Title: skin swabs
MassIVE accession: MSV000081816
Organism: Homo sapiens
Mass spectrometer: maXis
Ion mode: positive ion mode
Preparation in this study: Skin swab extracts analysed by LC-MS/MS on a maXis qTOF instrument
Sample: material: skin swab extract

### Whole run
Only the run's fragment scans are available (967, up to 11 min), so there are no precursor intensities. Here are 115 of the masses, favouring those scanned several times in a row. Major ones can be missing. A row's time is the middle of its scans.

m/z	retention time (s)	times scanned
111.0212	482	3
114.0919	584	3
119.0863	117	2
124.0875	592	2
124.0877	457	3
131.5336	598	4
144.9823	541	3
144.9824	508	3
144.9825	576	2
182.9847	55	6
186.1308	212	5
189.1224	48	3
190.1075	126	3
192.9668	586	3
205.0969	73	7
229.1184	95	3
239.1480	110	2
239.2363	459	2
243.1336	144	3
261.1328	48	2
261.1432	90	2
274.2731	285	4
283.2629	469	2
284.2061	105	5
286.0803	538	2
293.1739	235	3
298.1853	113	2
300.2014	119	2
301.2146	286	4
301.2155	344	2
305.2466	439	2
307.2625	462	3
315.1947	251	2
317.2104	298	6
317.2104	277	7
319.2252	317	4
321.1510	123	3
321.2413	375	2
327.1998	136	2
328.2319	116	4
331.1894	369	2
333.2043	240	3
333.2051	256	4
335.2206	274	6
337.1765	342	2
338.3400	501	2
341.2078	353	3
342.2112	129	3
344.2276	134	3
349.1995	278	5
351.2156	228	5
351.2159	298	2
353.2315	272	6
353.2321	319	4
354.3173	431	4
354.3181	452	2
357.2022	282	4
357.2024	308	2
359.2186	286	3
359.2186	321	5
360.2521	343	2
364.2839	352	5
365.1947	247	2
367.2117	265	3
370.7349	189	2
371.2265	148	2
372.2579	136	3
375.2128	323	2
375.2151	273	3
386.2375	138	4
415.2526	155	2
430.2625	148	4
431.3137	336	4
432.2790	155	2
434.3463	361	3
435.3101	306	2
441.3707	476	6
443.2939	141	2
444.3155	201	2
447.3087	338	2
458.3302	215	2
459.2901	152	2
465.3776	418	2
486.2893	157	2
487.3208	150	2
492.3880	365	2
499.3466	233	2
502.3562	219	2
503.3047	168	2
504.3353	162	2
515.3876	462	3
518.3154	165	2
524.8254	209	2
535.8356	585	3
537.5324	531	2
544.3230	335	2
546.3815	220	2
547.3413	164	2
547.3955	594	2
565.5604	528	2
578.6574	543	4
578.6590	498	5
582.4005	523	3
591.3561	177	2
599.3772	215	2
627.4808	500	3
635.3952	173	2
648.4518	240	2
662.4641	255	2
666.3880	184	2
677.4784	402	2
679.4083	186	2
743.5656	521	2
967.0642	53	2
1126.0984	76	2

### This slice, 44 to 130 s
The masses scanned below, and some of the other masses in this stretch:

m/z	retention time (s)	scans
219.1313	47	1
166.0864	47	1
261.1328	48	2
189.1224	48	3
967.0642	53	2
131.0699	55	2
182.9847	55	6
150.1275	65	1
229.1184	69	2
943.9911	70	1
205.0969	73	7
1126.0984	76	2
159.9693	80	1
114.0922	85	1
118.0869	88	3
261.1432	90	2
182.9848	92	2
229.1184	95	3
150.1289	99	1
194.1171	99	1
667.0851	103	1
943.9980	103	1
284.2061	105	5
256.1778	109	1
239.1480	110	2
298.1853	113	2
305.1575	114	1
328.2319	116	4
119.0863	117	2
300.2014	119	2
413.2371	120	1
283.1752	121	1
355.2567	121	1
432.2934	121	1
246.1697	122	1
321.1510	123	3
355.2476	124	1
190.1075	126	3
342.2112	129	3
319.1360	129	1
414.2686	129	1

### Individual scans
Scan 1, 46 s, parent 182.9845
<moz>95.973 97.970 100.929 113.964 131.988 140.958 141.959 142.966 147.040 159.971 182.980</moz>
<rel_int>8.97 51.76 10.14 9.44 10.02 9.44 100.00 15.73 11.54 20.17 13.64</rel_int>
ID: Likely inorganic or metal-containing ion. A better scan would help confirm this. Estimated probability 0.77.

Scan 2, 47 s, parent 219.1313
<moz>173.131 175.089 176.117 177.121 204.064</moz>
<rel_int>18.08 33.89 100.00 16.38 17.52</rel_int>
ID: The ion is C9H19N2O4+. A better scan would help confirm this. Some main peaks are unassigned, so the spectrum may be mixed.

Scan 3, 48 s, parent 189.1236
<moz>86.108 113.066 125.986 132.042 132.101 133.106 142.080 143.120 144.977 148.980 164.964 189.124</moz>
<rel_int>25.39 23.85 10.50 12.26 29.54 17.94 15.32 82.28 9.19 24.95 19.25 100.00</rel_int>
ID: The ion is C8H17N2O3+.

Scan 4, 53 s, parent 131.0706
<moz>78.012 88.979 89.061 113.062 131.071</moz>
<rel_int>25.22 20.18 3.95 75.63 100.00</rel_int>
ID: Ion C6H11O3+, likely [M+H]+ of C6H10O3; structure open.

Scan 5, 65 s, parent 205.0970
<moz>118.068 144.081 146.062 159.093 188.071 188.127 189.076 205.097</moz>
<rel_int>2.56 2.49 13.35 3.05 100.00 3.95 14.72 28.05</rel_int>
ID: Likely Tryptophan, NC(Cc1c[nH]c2ccccc12)C(=O)O (C11H12N2O2, [M+H]+). Estimated probability 0.83. Class: Indoles and derivatives.
Chance of each structure for C11H12N2O2 [M+H]+:
- Tryptophan, NC(Cc1c[nH]c2ccccc12)C(=O)O 0.83
- not listed 0.17
Peaks:
- m/z 205.097 C11H13N2O2+ precursor
- m/z 188.071 C11H10NO2+ (NH3 lost)

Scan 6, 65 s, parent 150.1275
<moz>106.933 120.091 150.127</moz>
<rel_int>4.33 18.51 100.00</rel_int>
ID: Ion formula probably C10H16N+. A better scan would help confirm this.

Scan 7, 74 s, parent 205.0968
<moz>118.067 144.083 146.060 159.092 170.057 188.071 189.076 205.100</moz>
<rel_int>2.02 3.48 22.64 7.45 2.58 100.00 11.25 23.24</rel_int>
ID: Neutral formula C11H12N2O2 ([M+H]+); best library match Tryptophan, SMILES NC(Cc1c[nH]c2ccccc12)C(=O)O. The spectrum does not separate it from O=C(O)CNCc1c[nH]c2ccccc12. Belongs to Organoheterocyclic compounds > Indoles and derivatives.
Peaks:
- m/z 188.071 C11H10NO2+ (NH3 lost)
- m/z 159.092 C10H11N2+ (CH2O2 lost)
- m/z 146.060 C9H8NO+ (C2H5NO lost)
- m/z 118.067 C8H8N+ (C3H5NO2 lost)

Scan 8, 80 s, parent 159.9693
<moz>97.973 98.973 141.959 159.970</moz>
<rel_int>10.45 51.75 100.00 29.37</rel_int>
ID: Ion formula probably C4H2NO4S+. A better scan would help confirm this. Estimated probability 0.80.
Peaks:
- m/z 159.970 C4H2NO4S+ precursor
- m/z 141.959 C4NO3S+ (H2O lost)

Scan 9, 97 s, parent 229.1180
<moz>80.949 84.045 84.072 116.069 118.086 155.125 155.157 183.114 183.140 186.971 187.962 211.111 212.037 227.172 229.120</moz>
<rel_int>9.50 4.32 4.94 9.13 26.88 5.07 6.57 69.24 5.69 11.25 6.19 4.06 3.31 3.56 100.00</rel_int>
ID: Ion C10H17N2O4+, likely [M+H]+ of C10H16N2O4; structure open. Estimated probability 0.85. Class: Carboxylic acids and derivatives. A better scan would help confirm this.
Chance of each structure for C10H16N2O4 [M+H]+:
- Pyroglutamylvaline, CC(C)C(NC(=O)C1CCC(=O)N1)C(=O)O 0.11
- not listed 0.89
Peaks:
- m/z 229.120 C10H17N2O4+ precursor
- m/z 183.114 C9H15N2O2+ (CH2O2 lost)
- m/z 118.086 C5H12NO2+
- m/z 116.069 C5H10NO2+
- m/z 84.045 C4H6NO+

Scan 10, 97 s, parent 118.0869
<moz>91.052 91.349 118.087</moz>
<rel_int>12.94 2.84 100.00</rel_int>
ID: Ion formula probably C5H12NO2+. A better scan would help confirm this.

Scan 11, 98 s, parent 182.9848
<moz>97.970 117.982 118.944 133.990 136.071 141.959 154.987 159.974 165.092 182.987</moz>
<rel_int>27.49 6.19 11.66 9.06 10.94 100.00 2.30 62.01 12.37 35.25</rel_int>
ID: Likely inorganic or metal-containing ion. Estimated probability 0.80.

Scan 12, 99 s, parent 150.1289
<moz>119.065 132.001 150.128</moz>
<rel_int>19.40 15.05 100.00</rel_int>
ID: Ion formula probably C10H16N+. A better scan would help confirm this.

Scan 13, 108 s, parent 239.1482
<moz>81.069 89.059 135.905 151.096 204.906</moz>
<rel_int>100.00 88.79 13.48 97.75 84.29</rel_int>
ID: Fragments with one fitting formula: 89.059 C4H9O2+. Possible markers: 89.059 (polyethylene glycol unit). Tentative formulas, best first: C10H23O6+ 0.47.

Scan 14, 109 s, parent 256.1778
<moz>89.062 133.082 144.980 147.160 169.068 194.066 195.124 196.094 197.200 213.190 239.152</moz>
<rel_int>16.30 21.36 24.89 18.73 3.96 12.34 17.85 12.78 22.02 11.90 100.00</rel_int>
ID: Ion formula probably C10H26NO6+. A better scan would help confirm this.

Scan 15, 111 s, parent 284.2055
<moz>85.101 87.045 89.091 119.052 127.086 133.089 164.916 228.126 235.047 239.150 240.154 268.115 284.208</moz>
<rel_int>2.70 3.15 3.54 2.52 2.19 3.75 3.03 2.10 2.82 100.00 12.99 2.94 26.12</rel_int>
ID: Ion C12H30NO6+, likely [M+NH4]+ of C12H26O6; structure open. Estimated probability 0.86. Class: Organooxygen compounds. A better scan would help confirm this.
Chance of each structure for C12H26O6 [M+NH4]+:
- 3,6,9,12,15-Pentaoxaheptadecan-1-ol, CCOCCOCCOCCOCCOCCO 0.49
- not listed 0.51
Peaks:
- m/z 284.208 C12H30NO6+ precursor
- m/z 239.150 C10H23O6+ (C2H7N lost)

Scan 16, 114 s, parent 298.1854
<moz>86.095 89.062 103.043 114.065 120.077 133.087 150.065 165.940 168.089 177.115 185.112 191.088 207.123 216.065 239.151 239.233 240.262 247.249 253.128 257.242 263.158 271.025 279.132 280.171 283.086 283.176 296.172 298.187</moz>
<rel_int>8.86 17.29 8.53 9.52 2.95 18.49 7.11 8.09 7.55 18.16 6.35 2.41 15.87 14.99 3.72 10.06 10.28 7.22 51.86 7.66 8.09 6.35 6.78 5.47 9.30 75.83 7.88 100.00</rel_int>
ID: Mass differences fit C2H7N to 253.128, C3H9NO2 to 207.123. Fragments with one fitting formula: 86.095 C5H12N+. Tentative formulas, best first: C12H28NO7+ 0.20.

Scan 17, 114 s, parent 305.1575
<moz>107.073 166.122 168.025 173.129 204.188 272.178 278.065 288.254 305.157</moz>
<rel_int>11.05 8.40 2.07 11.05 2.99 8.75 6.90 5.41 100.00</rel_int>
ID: The ion is C12H26NaO7+. Another ion of the same compound would help confirm this.

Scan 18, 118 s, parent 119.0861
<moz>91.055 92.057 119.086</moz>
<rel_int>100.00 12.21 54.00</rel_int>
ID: Ion formula probably C9H11+. Estimated probability 0.78.
Peaks:
- m/z 119.086 C9H11+ precursor
- m/z 91.055 C7H7+ (C2H4 lost)

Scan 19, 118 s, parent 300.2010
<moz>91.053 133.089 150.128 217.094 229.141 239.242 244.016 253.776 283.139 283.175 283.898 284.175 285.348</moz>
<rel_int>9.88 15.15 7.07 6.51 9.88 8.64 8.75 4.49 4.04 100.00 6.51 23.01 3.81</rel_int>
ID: Likely Hexaethylene glycol, OCCOCCOCCOCCOCCOCCO (C12H26O7, [M+NH4]+). Estimated probability 0.81.
Chance of each structure for C12H26O7 [M+NH4]+:
- Hexaethylene glycol, OCCOCCOCCOCCOCCOCCO 0.81
- not listed 0.19
Peaks:
- m/z 283.175 C12H27O7+ (NH3 lost)
- m/z 229.141 C12H21O4+
- m/z 150.128 C10H16N+
- m/z 91.053 C7H7+

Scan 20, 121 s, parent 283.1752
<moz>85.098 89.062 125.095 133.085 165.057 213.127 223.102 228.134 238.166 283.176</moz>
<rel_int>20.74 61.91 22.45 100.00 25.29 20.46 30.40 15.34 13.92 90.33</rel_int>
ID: Appears at about the same time as scan 19, and together they fit one molecule, C12H26O7, as [M+NH4]+ there and [M+H]+ here. That would make the ion C12H27O7+.

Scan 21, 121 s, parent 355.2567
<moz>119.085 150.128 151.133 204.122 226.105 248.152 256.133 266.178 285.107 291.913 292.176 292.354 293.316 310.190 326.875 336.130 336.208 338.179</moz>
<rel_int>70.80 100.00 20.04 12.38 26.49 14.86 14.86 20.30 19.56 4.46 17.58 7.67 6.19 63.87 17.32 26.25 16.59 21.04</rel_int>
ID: Fragments with one fitting formula: 150.128 C10H16N+. Tentative formulas, best first: C19H35N2O4+ 0.11.

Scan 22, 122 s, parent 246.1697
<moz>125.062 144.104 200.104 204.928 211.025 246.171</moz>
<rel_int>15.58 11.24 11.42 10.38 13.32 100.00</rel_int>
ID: The ion is C12H24NO4+. A better scan would help confirm this.

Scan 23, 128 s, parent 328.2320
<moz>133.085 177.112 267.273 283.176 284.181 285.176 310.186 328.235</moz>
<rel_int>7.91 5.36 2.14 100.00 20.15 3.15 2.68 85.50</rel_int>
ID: [M+NH4]+ of C14H30O7; best candidate, uncertain: CCOCCOCCOCCOCCOCCOCCO. Estimated probability 0.57. Class: Organooxygen compounds. A better scan would help confirm this.
Chance of each structure for C14H30O7 [M+NH4]+:
- CCOCCOCCOCCOCCOCCOCCO 0.57
- not listed 0.43
Peaks:
- m/z 328.235 C14H34NO7+ precursor
- m/z 283.176 C12H27O7+ (C2H7N lost)
- m/z 177.112 C8H17O4+
- m/z 133.085 C6H13O3+

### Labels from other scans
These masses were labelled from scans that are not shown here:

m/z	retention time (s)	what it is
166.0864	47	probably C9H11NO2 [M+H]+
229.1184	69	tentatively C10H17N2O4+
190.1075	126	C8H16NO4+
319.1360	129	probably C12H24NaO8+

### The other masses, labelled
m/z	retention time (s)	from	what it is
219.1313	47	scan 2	probably C9H19N2O4+ (the spectrum may be mixed)
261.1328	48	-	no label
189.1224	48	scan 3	probably C8H17N2O3+
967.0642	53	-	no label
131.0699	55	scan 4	probably C6H10O3 [M+H]+
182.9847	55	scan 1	probably an inorganic or metal-containing ion
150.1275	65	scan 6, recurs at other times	tentatively C10H16N+ (perhaps background, or a peak's tail)
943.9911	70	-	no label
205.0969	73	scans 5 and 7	likely Tryptophan, C11H12N2O2 [M+H]+
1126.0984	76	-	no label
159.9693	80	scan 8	tentatively C4H2NO4S+
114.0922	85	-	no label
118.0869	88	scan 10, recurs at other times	tentatively C5H12NO2+ (perhaps background, or a peak's tail)
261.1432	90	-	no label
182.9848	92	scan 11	probably an inorganic or metal-containing ion
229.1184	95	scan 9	probably C10H16N2O4 [M+H]+
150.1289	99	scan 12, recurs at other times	tentatively C10H16N+ (perhaps background, or a peak's tail)
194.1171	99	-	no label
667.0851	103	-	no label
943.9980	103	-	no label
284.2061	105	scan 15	probably C12H26O6 [M+NH4]+, in a PEG-type series, so probably a contaminant
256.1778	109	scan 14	tentatively C10H26NO6+
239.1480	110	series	likely a PEG-type polymer or detergent, in a series with steps of C2H4O
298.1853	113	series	likely a PEG-type polymer or detergent, in a series with steps of C2H4O
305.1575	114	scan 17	probably C12H26NaO7+
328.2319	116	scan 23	tentatively CCOCCOCCOCCOCCOCCOCCO, C14H30O7 [M+NH4]+, usually a lab contaminant
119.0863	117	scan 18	tentatively C9H11+
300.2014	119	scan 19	likely Hexaethylene glycol, C12H26O7 [M+NH4]+, usually a lab contaminant
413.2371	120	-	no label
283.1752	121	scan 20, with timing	probably [M+H]+ of the molecule that gives 300.2014 (likely Hexaethylene glycol), usually a lab contaminant
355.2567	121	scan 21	no label
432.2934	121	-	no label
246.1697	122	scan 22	probably C12H24NO4+
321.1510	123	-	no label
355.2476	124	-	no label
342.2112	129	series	likely a PEG-type polymer or detergent, in a series with steps of C2H4O
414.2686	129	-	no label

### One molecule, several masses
- At 119 s, 2 masses probably come from one molecule, likely Hexaethylene glycol (C12H26O7), usually a lab contaminant: 300.2014 [M+NH4]+ and 283.1752 [M+H]+.